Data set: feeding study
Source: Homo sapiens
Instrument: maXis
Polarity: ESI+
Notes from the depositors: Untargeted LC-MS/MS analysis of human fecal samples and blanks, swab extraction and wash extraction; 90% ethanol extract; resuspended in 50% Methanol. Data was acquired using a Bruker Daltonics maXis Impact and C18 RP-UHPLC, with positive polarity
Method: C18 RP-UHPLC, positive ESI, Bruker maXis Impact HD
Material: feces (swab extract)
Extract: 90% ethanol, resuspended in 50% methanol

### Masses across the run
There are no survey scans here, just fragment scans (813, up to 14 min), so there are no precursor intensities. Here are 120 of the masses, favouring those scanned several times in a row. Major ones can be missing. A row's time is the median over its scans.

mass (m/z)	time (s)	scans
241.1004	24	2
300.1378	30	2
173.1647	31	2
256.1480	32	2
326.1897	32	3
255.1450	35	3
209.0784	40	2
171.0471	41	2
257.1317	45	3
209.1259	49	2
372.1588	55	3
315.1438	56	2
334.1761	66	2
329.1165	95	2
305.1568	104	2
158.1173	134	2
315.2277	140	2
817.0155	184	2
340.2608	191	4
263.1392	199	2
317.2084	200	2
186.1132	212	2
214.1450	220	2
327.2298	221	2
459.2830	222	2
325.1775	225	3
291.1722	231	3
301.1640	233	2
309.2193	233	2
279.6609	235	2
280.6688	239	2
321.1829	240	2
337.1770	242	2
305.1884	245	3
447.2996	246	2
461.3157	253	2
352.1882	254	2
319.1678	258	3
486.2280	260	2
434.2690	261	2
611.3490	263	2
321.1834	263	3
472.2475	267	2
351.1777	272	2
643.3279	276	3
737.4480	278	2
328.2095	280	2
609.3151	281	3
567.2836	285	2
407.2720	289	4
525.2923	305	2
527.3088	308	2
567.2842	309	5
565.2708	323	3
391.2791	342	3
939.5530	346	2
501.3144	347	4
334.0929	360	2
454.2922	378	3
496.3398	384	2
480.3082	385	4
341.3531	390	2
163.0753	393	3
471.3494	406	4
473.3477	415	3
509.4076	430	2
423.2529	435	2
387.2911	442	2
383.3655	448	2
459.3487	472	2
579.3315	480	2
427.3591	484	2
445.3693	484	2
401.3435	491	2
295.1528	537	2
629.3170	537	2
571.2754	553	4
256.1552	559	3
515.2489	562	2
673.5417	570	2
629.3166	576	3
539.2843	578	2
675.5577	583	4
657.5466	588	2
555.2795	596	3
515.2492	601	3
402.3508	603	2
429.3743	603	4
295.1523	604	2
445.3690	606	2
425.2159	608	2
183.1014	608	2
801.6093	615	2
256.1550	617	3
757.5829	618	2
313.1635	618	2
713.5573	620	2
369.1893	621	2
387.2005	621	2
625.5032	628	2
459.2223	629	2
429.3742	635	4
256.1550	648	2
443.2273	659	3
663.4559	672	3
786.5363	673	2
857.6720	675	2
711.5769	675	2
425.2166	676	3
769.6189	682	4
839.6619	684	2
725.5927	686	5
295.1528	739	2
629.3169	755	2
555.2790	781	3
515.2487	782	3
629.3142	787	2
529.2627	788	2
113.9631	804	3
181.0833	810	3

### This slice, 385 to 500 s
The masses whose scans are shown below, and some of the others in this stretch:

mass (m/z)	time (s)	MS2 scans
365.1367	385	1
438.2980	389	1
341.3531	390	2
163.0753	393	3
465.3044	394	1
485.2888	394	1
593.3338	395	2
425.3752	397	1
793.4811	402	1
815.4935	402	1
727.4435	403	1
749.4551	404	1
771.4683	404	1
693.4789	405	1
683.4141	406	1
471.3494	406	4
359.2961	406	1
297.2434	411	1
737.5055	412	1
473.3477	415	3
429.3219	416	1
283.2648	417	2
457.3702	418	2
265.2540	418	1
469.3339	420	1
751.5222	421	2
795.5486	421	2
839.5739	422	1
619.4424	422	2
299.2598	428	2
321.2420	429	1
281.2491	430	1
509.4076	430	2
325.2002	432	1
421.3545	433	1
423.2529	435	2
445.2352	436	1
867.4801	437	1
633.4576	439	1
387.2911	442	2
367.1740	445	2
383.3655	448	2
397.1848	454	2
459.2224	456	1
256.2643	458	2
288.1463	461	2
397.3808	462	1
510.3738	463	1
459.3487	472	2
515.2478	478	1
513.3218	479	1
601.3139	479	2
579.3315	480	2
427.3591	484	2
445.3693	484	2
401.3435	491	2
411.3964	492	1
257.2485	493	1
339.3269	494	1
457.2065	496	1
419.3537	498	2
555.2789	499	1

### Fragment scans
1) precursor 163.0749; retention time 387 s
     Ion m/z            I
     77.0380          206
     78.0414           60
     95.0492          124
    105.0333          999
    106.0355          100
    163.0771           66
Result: Composition C10H11O2+; not identified further. A better scan would help confirm this.
Peak formulas, by exact mass: 77.0380 = C6H5+ (loss of C4H6O2); 95.0492 = C6H7O+ (loss of C4H4O); 105.0333 = C7H5O+ (loss of C3H6O); 163.0771 = C10H11O2+ (precursor)
Candidates, with the chance of each: Allyl benzoate, C=CCOC(=O)c1ccccc1 as [M+H]+ 26%; Benzoylacetone, CC(=O)CC(=O)c1ccccc1 as [M+H]+ 6%; cyclopropyl benzoate, O=C(OC1CC1)c1ccccc1 as [M+H]+ 3%; 3-hydroxypropyl benzoate, O=C(OCCCO)c1ccccc1 as [M+H-H2O]+ 3%; 2-hydroxypropyl benzoate, CC(O)COC(=O)c1ccccc1 as [M+H-H2O]+ 3%; other 59%

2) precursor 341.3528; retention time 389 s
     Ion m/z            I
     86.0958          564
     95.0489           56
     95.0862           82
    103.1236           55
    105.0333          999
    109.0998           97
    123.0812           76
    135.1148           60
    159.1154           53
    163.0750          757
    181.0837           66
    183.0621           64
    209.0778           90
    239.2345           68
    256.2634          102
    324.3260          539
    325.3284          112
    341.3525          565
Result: Likely formula C21H44N2O ([M+H]+, ion C21H45N2O+).

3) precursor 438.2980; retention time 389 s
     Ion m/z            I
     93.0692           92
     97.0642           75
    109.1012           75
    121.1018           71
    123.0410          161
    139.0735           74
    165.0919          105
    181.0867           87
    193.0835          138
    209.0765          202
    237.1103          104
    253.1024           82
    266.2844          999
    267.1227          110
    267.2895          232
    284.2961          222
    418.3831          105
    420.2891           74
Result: Best ion formula, uncertain: C21H45NO6P+.
Peak formulas, by exact mass: 93.0692 = C7H9+; 97.0642 = C6H9O+; 109.1012 = C8H13+; 139.0735 = C8H11O2+; 165.0919 = C10H13O2+; 181.0867 = C10H13O3+; 266.2844 = C18H36N+ (loss of C3H9O6P); 284.2961 = C18H38NO+ (loss of C3H7O5P); 420.2891 = C21H43NO5P+ (loss of H2O)

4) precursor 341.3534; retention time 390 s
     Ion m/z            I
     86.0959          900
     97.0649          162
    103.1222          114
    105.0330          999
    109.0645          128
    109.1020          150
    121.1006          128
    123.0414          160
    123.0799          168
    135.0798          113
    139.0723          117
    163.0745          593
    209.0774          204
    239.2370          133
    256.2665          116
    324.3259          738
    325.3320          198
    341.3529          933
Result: Likely formula C21H44N2O ([M+H]+, ion C21H45N2O+).
Peak formulas, by exact mass: 86.0959 = C5H12N+; 97.0649 = C6H9O+; 103.1222 = C5H15N2+; 109.0645 = C7H9O+; 109.1020 = C8H13+; 239.2370 = C16H31O+ (loss of C5H14N2); 324.3259 = C21H42NO+ (loss of NH3); 341.3529 = C21H45N2O+ (precursor)
Candidates for C21H44N2O [M+H]+, with the chance of each: N-(5-aminopentyl)hexadecanamide, CCCCCCCCCCCCCCCC(=O)NCCCCCN (in silico) 14%; other 86%

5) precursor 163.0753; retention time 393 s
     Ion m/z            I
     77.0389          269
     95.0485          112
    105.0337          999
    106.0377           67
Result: Composition C10H11O2+; not identified further.
Peak formulas, by exact mass: 77.0389 = C6H5+ (loss of C4H6O2); 95.0485 = C6H7O+ (loss of C4H4O); 105.0337 = C7H5O+ (loss of C3H6O)

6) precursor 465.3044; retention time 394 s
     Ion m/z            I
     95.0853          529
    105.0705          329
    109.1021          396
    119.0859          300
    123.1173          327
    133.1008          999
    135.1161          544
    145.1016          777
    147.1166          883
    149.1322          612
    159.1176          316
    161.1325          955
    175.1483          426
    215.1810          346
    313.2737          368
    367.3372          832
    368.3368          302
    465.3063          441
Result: Composition C27H45O4S+; not identified further.
Peak formulas, by exact mass: 95.0853 = C7H11+; 105.0705 = C8H9+; 109.1021 = C8H13+; 119.0859 = C9H11+; 123.1173 = C9H15+; 133.1008 = C10H13+; 135.1161 = C10H15+; 145.1016 = C11H13+; 147.1166 = C11H15+; 149.1322 = C11H17+; 159.1176 = C12H15+; 161.1325 = C12H17+; 175.1483 = C13H19+; 313.2737 = C19H37O3+ (loss of C8H8OS); 367.3372 = C27H43+ (loss of H2O4S); 465.3063 = C27H45O4S+ (precursor)

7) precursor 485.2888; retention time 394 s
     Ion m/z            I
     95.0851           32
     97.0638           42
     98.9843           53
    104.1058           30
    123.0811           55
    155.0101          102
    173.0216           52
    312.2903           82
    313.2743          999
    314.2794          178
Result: Tentative: LPG 16:0 (C22H45O9P, [M+H]+).
Peak formulas, by exact mass: 155.0101 = C3H8O5P+; 313.2743 = C19H37O3+ (loss of C3H9O6P)

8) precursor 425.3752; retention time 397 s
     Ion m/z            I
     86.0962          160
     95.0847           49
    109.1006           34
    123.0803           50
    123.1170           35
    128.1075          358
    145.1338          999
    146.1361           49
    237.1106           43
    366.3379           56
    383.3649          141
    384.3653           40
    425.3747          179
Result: Likely formula C25H48N2O3 ([M+H]+, ion C25H49N2O3+).
Peak formulas, by exact mass: 86.0962 = C5H12N+; 95.0847 = C7H11+; 128.1075 = C7H14NO+; 145.1338 = C7H17N2O+; 366.3379 = C23H44NO2+ (loss of C2H5NO); 383.3649 = C23H47N2O2+ (loss of C2H2O); 425.3747 = C25H49N2O3+ (precursor)

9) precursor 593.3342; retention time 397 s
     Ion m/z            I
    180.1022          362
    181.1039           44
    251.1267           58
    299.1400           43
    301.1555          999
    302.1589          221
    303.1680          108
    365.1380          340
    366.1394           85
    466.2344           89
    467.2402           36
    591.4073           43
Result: Tentatively Urobilinogen, CCC1=C(C)C(Cc2[nH]c(Cc3[nH]c(CC4NC(=O)C(C)=C4CC)c(C)c3CCC(=O)O)c(CCC(=O)O)c2C)NC1=O (C33H44N4O6, [M+H]+). Class: Tetrapyrroles and derivatives.
Peak formulas, by exact mass: 180.1022 = C10H14NO2+; 365.1380 = C22H21O5+
Candidates for C33H44N4O6 [M+H]+, with the chance of each: Urobilinogen, CCC1=C(C)C(Cc2[nH]c(Cc3[nH]c(CC4NC(=O)C(C)=C4CC)c(C)c3CCC(=O)O)c(CCC(=O)O)c2C)NC1=O 57%; other 43%

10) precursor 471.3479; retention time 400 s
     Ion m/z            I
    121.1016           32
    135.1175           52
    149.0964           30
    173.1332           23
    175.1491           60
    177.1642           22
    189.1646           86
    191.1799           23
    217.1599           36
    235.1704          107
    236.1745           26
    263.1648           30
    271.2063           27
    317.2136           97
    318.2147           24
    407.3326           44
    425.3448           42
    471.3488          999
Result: Composition C30H47O4+; not identified further.
Peak formulas, by exact mass: 135.1175 = C10H15+; 149.0964 = C10H13O+; 173.1332 = C13H17+; 175.1491 = C13H19+; 177.1642 = C13H21+; 189.1646 = C14H21+; 191.1799 = C14H23+; 217.1599 = C15H21O+; 235.1704 = C15H23O2+; 263.1648 = C16H23O3+; 271.2063 = C19H27O+; 317.2136 = C20H29O3+ (loss of C10H18O); 407.3326 = C29H43O+ (loss of CH2O2 + H2O); 425.3448 = C29H45O2+ (loss of CH2O2); 471.3488 = C30H47O4+ (precursor)

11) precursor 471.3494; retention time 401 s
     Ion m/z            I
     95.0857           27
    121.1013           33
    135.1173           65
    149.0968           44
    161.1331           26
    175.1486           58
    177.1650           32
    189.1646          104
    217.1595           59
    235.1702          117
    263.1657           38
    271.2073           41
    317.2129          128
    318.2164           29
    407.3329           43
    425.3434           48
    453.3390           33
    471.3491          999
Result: Composition C30H47O4+; not identified further.
Peak formulas, by exact mass: 95.0857 = C7H11+; 135.1173 = C10H15+; 149.0968 = C10H13O+; 161.1331 = C12H17+; 175.1486 = C13H19+; 177.1650 = C13H21+; 189.1646 = C14H21+; 217.1595 = C15H21O+; 235.1702 = C15H23O2+; 263.1657 = C16H23O3+; 271.2073 = C19H27O+; 317.2129 = C20H29O3+ (loss of C10H18O); 407.3329 = C29H43O+ (loss of CH2O2 + H2O); 425.3434 = C29H45O2+ (loss of CH2O2); 453.3390 = C30H45O3+ (loss of H2O); 471.3491 = C30H47O4+ (precursor)

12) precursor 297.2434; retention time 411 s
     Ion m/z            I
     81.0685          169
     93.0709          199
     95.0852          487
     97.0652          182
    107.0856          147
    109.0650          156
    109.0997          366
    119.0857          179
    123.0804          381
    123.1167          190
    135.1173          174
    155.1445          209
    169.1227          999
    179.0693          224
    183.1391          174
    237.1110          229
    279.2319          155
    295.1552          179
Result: Composition C18H33O3+; not identified further.
Peak formulas, by exact mass: 81.0685 = C6H9+; 93.0709 = C7H9+; 95.0852 = C7H11+; 97.0652 = C6H9O+; 107.0856 = C8H11+ (loss of C10H22O3); 109.0650 = C7H9O+ (loss of C11H24O2); 109.0997 = C8H13+ (loss of C10H20O3); 119.0857 = C9H11+; 123.1167 = C9H15+ (loss of C9H18O3); 135.1173 = C10H15+ (loss of C8H18O3); 155.1445 = C10H19O+ (loss of C8H14O2); 169.1227 = C10H17O2+ (loss of C8H16O); 183.1391 = C11H19O2+ (loss of C7H14O); 279.2319 = C18H31O2+ (loss of H2O)

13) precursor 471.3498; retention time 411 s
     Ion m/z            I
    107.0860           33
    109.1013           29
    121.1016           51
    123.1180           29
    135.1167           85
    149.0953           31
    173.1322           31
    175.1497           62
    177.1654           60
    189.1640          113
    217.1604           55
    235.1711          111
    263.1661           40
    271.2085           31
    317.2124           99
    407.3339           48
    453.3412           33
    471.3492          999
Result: Neutral formula C30H46O4 ([M+H]+); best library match enoxolone, SMILES CC1(C(=O)O)CCC2(C)CCC3(C)C(=CC(=O)C4C5(C)CCC(O)C(C)(C)C5CCC43C)C2C1. Ambiguous: CC1(C(=O)O)CCC2(C)CCC3(C)C(=C2C1)CC(=O)C1C2(C)CCC(O)C(C)(C)C2CCC13C fits too.
Peak formulas, by exact mass: 107.0860 = C8H11+; 109.1013 = C8H13+; 123.1180 = C9H15+; 135.1167 = C10H15+; 149.0953 = C10H13O+; 173.1322 = C13H17+; 175.1497 = C13H19+; 177.1654 = C13H21+; 189.1640 = C14H21+; 217.1604 = C15H21O+; 235.1711 = C15H23O2+; 263.1661 = C16H23O3+; 271.2085 = C19H27O+; 317.2124 = C20H29O3+ (loss of C10H18O); 407.3339 = C29H43O+ (loss of CH2O2 + H2O); 471.3492 = C30H47O4+ (precursor)

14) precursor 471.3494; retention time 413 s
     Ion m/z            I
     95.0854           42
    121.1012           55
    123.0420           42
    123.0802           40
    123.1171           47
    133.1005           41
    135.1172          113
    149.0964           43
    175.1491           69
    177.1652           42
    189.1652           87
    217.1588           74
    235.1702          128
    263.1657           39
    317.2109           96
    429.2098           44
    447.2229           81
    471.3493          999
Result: Formula C30H46O4, ion [M+H]+. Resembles enoxolone (C12(C)CCC(O)C(C)(C)C1CCC1(C)C2C(=O)C=C2C3CC(C)(C(=O)O)CCC3(C)CCC21C) but not peak for peak; possibly an isomer. Ambiguous: CC1(C(=O)O)CCC2(C)CCC3(C)C(=C2C1)CC(=O)C1C2(C)CCC(O)C(C)(C)C2CCC13C fits too. (Lipids and lipid-like molecules / Prenol lipids).
Peak formulas, by exact mass: 95.0854 = C7H11+; 123.1171 = C9H15+; 133.1005 = C10H13+; 135.1172 = C10H15+; 149.0964 = C10H13O+; 175.1491 = C13H19+; 177.1652 = C13H21+; 189.1652 = C14H21+; 217.1588 = C15H21O+; 235.1702 = C15H23O2+; 263.1657 = C16H23O3+; 317.2109 = C20H29O3+ (loss of C10H18O); 471.3493 = C30H47O4+ (precursor)

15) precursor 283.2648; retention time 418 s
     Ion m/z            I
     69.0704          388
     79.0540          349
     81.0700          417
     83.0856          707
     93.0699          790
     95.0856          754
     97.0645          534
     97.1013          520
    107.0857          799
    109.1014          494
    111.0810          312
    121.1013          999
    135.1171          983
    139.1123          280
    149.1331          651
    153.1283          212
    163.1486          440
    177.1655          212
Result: Composition C18H35O2+; not identified further. Class: Fatty Acyls.
Peak formulas, by exact mass: 69.0704 = C5H9+; 79.0540 = C6H7+; 81.0700 = C6H9+; 83.0856 = C6H11+; 93.0699 = C7H9+; 95.0856 = C7H11+ (loss of C11H24O2); 97.0645 = C6H9O+ (loss of C12H26O); 97.1013 = C7H13+ (loss of C11H22O2); 107.0857 = C8H11+; 109.1014 = C8H13+ (loss of C10H22O2); 111.0810 = C7H11O+ (loss of C11H24O); 135.1171 = C10H15+; 139.1123 = C9H15O+ (loss of C9H20O); 149.1331 = C11H17+; 153.1283 = C10H17O+ (loss of C8H18O)

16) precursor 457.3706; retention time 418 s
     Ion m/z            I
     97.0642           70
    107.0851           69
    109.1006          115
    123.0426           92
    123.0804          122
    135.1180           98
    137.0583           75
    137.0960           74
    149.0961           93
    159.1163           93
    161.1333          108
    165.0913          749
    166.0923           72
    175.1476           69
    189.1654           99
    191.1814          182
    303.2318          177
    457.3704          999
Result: Likely formula C30H48O3 ([M+H]+, ion C30H49O3+). Class: Prenol lipids.
Peak formulas, by exact mass: 97.0642 = C6H9O+; 107.0851 = C8H11+; 109.1006 = C8H13+; 135.1180 = C10H15+; 137.0583 = C8H9O2+; 137.0960 = C9H13O+; 149.0961 = C10H13O+; 159.1163 = C12H15+; 161.1333 = C12H17+; 165.0913 = C10H13O2+; 175.1476 = C13H19+; 189.1654 = C14H21+; 191.1814 = C14H23+; 303.2318 = C20H31O2+ (loss of C10H18O); 457.3704 = C30H49O3+ (precursor)

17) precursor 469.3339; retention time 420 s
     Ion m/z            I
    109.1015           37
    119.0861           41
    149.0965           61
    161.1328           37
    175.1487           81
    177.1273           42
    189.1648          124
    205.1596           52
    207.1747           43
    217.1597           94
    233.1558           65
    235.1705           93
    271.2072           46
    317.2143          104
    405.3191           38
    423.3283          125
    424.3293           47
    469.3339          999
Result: Composition C30H45O4+; not identified further.
Peak formulas, by exact mass: 109.1015 = C8H13+; 119.0861 = C9H11+; 149.0965 = C10H13O+; 161.1328 = C12H17+; 175.1487 = C13H19+; 177.1273 = C12H17O+; 189.1648 = C14H21+; 205.1596 = C14H21O+; 207.1747 = C14H23O+; 217.1597 = C15H21O+; 233.1558 = C15H21O2+; 235.1705 = C15H23O2+; 271.2072 = C19H27O+ (loss of C11H18O3); 317.2143 = C20H29O3+ (loss of C10H16O); 405.3191 = C29H41O+ (loss of CH2O2 + H2O); 423.3283 = C29H43O2+ (loss of CH2O2); 469.3339 = C30H45O4+ (precursor)

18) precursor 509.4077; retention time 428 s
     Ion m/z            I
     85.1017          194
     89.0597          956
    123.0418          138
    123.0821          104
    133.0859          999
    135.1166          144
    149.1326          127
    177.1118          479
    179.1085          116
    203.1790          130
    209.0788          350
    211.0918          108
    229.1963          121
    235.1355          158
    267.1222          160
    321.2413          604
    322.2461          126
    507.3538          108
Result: Likely formula C27H56O8 ([M+H]+, ion C27H57O8+). A better scan would help confirm this.
Peak formulas, by exact mass: 85.1017 = C6H13+; 135.1166 = C10H15+; 149.1326 = C11H17+; 179.1085 = C11H15O2+; 203.1790 = C15H23+; 229.1963 = C17H25+; 235.1355 = C14H19O3+
Candidates for C27H56O8 [M+H]+, with the chance of each: CCCCCCCCCCCCCOCCOCCOCCOCCOCCOCCOCCO 10%; CC(C)CCCCCCCCCCOCCOCCOCCOCCOCCOCCOCCO 8%; other 82%

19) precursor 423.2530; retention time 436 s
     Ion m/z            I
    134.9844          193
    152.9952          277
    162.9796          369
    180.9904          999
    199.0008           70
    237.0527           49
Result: Tentatively dibutyl 2-dibutoxyphosphorylbutanedioate, CCCCOC(=O)CC(C(=O)OCCCC)P(=O)(OCCCC)OCCCC (C20H39O7P, [M+H]+). A better scan would help confirm this.
Peak formulas, by exact mass: 134.9844 = C3H4O4P+; 152.9952 = C3H6O5P+; 162.9796 = C4H4O5P+; 180.9904 = C4H6O6P+; 237.0527 = C8H14O6P+ (loss of C12H26O)
Candidates for C20H39O7P [M+H]+, with the chance of each: dibutyl 2-dibutoxyphosphorylbutanedioate, CCCCOC(=O)CC(C(=O)OCCCC)P(=O)(OCCCC)OCCCC 57%; other 43%

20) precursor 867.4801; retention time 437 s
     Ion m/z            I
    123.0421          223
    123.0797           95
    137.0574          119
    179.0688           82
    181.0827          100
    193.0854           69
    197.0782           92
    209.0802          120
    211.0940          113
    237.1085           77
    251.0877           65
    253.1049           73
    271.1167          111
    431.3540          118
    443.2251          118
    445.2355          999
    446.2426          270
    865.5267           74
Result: Comes out with scan 19, and the two masses fit one molecule, C20H39O7P, as [M+H]+ there and [2M+Na]+ here. Tentatively dibutyl 2-dibutoxyphosphorylbutanedioate, CCCCOC(=O)CC(C(=O)OCCCC)P(=O)(OCCCC)OCCCC (C20H39O7P, [2M+Na]+). Another ion of the same compound would help confirm this.
Peak formulas, by exact mass: 137.0574 = C6H10NaO2+; 181.0827 = C8H14NaO3+; 197.0782 = C8H14NaO4+; 237.1085 = C11H18NaO4+

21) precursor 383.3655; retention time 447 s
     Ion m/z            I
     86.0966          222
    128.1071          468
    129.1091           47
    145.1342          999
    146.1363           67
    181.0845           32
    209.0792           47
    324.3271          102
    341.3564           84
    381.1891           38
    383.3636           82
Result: Likely formula C23H46N2O2 ([M+H]+, ion C23H47N2O2+).
Peak formulas, by exact mass: 86.0966 = C5H12N+; 128.1071 = C7H14NO+; 145.1342 = C7H17N2O+; 324.3271 = C21H42NO+ (loss of C2H5NO); 341.3564 = C21H45N2O+ (loss of C2H2O); 383.3636 = C23H47N2O2+ (precursor)
Candidates for C23H46N2O2 [M+H]+, with the chance of each: CCCCCCCCCCCCCCCC(=O)NCCCCCNC(C)=O (in silico) 19%; other 81%

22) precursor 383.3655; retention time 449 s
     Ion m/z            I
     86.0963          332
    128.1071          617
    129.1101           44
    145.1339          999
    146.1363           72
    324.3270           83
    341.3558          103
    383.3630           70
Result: Likely formula C23H46N2O2 ([M+H]+, ion C23H47N2O2+).
Peak formulas, by exact mass: 86.0963 = C5H12N+; 128.1071 = C7H14NO+; 145.1339 = C7H17N2O+; 324.3270 = C21H42NO+ (loss of C2H5NO); 341.3558 = C21H45N2O+ (loss of C2H2O); 383.3630 = C23H47N2O2+ (precursor)
Candidates for C23H46N2O2 [M+H]+, with the chance of each: CCCCCCCCCCCCCCCC(=O)NCCCCCNC(C)=O (in silico) 19%; other 81%

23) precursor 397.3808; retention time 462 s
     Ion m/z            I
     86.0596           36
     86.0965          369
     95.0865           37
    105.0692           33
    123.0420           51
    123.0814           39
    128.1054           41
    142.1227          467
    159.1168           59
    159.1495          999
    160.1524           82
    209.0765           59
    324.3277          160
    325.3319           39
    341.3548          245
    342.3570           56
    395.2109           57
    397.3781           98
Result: Likely formula C24H48N2O2 ([M+H]+, ion C24H49N2O2+).
Peak formulas, by exact mass: 86.0965 = C5H12N+; 128.1054 = C7H14NO+; 142.1227 = C8H16NO+; 159.1168 = C12H15+; 159.1495 = C8H19N2O+; 324.3277 = C21H42NO+ (loss of C3H7NO); 341.3548 = C21H45N2O+ (loss of C3H4O); 397.3781 = C24H49N2O2+ (precursor)
Candidates for C24H48N2O2 [M+H]+, with the chance of each: CCCCCCCCCCCCCCCC(=O)NCCCCCNC(=O)CC (in silico) 13%; other 87%

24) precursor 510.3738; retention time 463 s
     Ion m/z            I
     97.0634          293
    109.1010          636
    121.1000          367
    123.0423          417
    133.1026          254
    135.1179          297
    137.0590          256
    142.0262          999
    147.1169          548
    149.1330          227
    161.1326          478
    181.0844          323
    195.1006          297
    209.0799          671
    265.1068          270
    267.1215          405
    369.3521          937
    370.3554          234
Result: Tentatively CC(C)CCCC(C)C1CCC2C3CC=C4CC(OP(=O)(O)OCCN)CCC4(C)C3CCC12C or a related isomer (C29H52NO4P, [M+H]+).
Peak formulas, by exact mass: 97.0634 = C6H9O+; 109.1010 = C8H13+; 133.1026 = C10H13+; 135.1179 = C10H15+; 142.0262 = C2H9NO4P+; 147.1169 = C11H15+; 149.1330 = C11H17+; 161.1326 = C12H17+; 369.3521 = C27H45+ (loss of C2H8NO4P)
Candidates, with the chance of each: CC(C)CCCC(C)C1CCC2C3CC=C4CC(OP(=O)(O)OCCN)CCC4(C)C3CCC12C as [M+H]+ 44%; CC(C)CCCC(C)C1CCC2C3CC=C4CC(OP5(=O)OCCO5)CCC4(C)C3CCC12C as [M+NH4]+ 3%; other 53%

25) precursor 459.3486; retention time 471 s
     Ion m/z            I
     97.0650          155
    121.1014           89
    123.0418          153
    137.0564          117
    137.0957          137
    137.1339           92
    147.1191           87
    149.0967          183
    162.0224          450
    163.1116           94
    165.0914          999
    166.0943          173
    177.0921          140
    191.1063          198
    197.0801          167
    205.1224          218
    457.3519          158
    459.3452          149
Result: Best ion formula, uncertain: C29H47O4+. Class: Prenol lipids.
Peak formulas, by exact mass: 97.0650 = C6H9O+; 137.0957 = C9H13O+; 137.1339 = C10H17+; 149.0967 = C10H13O+; 163.1116 = C11H15O+; 165.0914 = C10H13O2+; 177.0921 = C11H13O2+; 191.1063 = C12H15O2+; 197.0801 = C10H13O4+; 205.1224 = C13H17O2+; 459.3452 = C29H47O4+ (precursor)

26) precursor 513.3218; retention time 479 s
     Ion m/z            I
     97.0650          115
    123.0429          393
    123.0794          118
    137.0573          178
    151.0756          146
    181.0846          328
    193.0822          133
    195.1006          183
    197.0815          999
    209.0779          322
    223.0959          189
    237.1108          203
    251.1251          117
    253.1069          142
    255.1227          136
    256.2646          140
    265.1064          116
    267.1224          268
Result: Formula: undetermined. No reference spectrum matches.

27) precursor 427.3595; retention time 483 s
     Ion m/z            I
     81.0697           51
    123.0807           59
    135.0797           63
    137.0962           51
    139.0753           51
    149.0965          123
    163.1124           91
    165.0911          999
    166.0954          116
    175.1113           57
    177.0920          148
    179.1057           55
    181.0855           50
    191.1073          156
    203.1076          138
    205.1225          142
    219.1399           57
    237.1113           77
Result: Composition C29H47O2+; not identified further. Class: Prenol lipids.
Peak formulas, by exact mass: 81.0697 = C6H9+; 135.0797 = C9H11O+; 137.0962 = C9H13O+; 139.0753 = C8H11O2+; 149.0965 = C10H13O+; 163.1124 = C11H15O+; 165.0911 = C10H13O2+; 175.1113 = C12H15O+; 177.0920 = C11H13O2+; 179.1057 = C11H15O2+; 191.1073 = C12H15O2+; 203.1076 = C13H15O2+; 205.1225 = C13H17O2+; 219.1399 = C14H19O2+
Candidates for C29H46O2 [M+H]+, with the chance of each: CC(C)=CCCC(C)=CCCC(C)CCCC1(C)CCc2c(C)c(O)c(C)c(C)c2O1 29%; other 71%

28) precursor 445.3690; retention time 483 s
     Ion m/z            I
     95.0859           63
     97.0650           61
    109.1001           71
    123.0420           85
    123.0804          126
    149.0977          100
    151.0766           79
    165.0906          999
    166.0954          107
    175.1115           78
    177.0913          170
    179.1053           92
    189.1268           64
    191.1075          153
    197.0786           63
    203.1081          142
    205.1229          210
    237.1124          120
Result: Composition C29H49O3+; not identified further. Class: Prenol lipids.
Peak formulas, by exact mass: 95.0859 = C7H11+; 97.0650 = C6H9O+; 109.1001 = C8H13+; 149.0977 = C10H13O+; 151.0766 = C9H11O2+; 165.0906 = C10H13O2+; 175.1115 = C12H15O+; 177.0913 = C11H13O2+; 179.1053 = C11H15O2+; 189.1268 = C13H17O+; 191.1075 = C12H15O2+; 203.1081 = C13H15O2+; 205.1229 = C13H17O2+

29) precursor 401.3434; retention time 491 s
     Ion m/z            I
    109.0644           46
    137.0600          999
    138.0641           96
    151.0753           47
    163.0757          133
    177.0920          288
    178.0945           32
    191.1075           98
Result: Composition C27H45O2+; not identified further. Class: Prenol lipids. A better scan would help confirm this.
Peak formulas, by exact mass: 109.0644 = C7H9O+; 137.0600 = C8H9O2+; 151.0753 = C9H11O2+; 163.0757 = C10H11O2+; 177.0920 = C11H13O2+; 191.1075 = C12H15O2+

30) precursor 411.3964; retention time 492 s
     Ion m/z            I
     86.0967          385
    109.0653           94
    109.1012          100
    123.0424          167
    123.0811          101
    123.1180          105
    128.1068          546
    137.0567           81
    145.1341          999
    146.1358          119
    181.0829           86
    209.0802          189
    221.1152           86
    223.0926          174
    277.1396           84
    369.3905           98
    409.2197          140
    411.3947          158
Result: Best ion formula, uncertain: C25H51N2O2+.
Peak formulas, by exact mass: 86.0967 = C5H12N+; 109.0653 = C7H9O+; 109.1012 = C8H13+; 123.1180 = C9H15+; 128.1068 = C7H14NO+; 145.1341 = C7H17N2O+; 411.3947 = C25H51N2O2+ (precursor)
Candidates for C25H50N2O2 [M+H]+, with the chance of each: CCCCCCCCCCCCCCCCCC(=O)NCCCCCNC(C)=O (in silico) 20%; other 80%

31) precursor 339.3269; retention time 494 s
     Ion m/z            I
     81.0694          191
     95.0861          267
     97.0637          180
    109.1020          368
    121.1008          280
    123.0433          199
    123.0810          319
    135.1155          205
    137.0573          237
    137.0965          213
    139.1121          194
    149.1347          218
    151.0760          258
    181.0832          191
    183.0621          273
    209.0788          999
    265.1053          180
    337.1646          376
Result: Low-mass fragments fit 109.1020 C8H13+, 95.0861 C7H11+. Formula: undetermined. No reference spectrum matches.

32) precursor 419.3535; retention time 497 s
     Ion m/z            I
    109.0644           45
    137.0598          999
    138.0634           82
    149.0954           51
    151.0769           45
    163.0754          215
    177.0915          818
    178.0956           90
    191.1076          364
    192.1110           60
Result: Composition C27H47O3+; not identified further. Class: Prenol lipids.
Peak formulas, by exact mass: 109.0644 = C7H9O+; 137.0598 = C8H9O2+; 149.0954 = C10H13O+; 151.0769 = C9H11O2+; 163.0754 = C10H11O2+; 177.0915 = C11H13O2+; 191.1076 = C12H15O2+

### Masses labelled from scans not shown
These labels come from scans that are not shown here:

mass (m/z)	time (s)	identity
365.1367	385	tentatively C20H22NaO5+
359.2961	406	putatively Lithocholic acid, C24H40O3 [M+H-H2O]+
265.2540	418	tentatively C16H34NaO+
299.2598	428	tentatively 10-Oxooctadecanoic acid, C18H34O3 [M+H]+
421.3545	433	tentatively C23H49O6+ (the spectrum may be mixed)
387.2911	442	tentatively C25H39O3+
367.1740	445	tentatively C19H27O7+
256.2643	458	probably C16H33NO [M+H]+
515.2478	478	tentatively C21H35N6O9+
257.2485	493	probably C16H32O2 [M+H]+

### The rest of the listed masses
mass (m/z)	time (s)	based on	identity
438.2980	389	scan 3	tentatively C21H45NO6P+
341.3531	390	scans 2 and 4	probably C21H44N2O [M+H]+
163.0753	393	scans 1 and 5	probably C10H11O2+
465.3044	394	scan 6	C27H45O4S+
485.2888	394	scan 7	tentatively LPG 16:0 or an isomer, C22H45O9P [M+H]+
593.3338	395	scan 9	tentatively Urobilinogen, C33H44N4O6 [M+H]+
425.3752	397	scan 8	probably C25H48N2O3 [M+H]+
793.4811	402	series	probably an ethoxylated polymer, one of a series 44.026 Da apart in neutral mass
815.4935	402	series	probably an ethoxylated polymer, one of a series 44.026 Da apart in neutral mass
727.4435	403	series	probably an ethoxylated polymer, one of a series 44.026 Da apart in neutral mass
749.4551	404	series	probably an ethoxylated polymer, one of a series 44.026 Da apart in neutral mass
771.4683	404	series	probably an ethoxylated polymer, one of a series 44.026 Da apart in neutral mass
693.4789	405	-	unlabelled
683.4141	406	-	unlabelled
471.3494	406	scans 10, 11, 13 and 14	putatively enoxolone or an isomer, C30H46O4 [M+H]+
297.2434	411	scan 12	C18H33O3+
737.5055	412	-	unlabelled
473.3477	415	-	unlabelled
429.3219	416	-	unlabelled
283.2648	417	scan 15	C18H35O2+
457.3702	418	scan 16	probably C30H48O3 [M+H]+
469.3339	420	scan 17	C30H45O4+
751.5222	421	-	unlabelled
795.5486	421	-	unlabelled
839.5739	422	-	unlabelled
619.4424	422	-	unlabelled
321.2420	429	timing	probably [M+Na]+ of the molecule that gives 299.2598 (tentatively 10-Oxooctadecanoic acid)
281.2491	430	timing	probably [M+H-H2O]+ of the molecule that gives 299.2598 (tentatively 10-Oxooctadecanoic acid)
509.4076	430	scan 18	probably C27H56O8 [M+H]+
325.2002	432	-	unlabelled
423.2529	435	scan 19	tentatively dibutyl 2-dibutoxyphosphorylbutanedioate, C20H39O7P [M+H]+, usually a lab contaminant
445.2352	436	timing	probably [M+Na]+ of the molecule that gives 423.2529 (tentatively dibutyl 2-dibutoxyphosphorylbutanedioate), usually a lab contaminant
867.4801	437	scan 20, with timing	probably [2M+Na]+ of the molecule that gives 423.2529 (tentatively dibutyl 2-dibutoxyphosphorylbutanedioate), usually a lab contaminant
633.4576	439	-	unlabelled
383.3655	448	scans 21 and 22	probably C23H46N2O2 [M+H]+
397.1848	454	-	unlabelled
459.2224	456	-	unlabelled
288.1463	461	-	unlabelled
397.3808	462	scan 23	probably C24H48N2O2 [M+H]+
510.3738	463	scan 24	tentatively CC(C)CCCC(C)C1CCC2C3CC=C4CC(OP(=O)(O)OCCN)CCC4(C)C3CCC12C or an isomer, C29H52NO4P [M+H]+
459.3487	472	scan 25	tentatively C29H47O4+
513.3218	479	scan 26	unlabelled
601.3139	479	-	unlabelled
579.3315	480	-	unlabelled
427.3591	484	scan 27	C29H47O2+
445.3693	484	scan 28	C29H49O3+
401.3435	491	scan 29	probably C27H45O2+
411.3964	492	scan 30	tentatively C25H51N2O2+
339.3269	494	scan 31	unlabelled
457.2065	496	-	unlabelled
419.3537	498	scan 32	C27H47O3+
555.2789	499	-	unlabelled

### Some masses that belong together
- At 428 s, 3 masses probably come from one molecule, tentatively 10-Oxooctadecanoic acid (C18H34O3): 299.2598 [M+H]+, 321.2420 [M+Na]+ and 281.2491 [M+H-H2O]+.
- At 435 s, 3 masses probably come from one molecule, tentatively dibutyl 2-dibutoxyphosphorylbutanedioate (C20H39O7P), usually a lab contaminant: 423.2529 [M+H]+, 445.2352 [M+Na]+ and 867.4801 [2M+Na]+.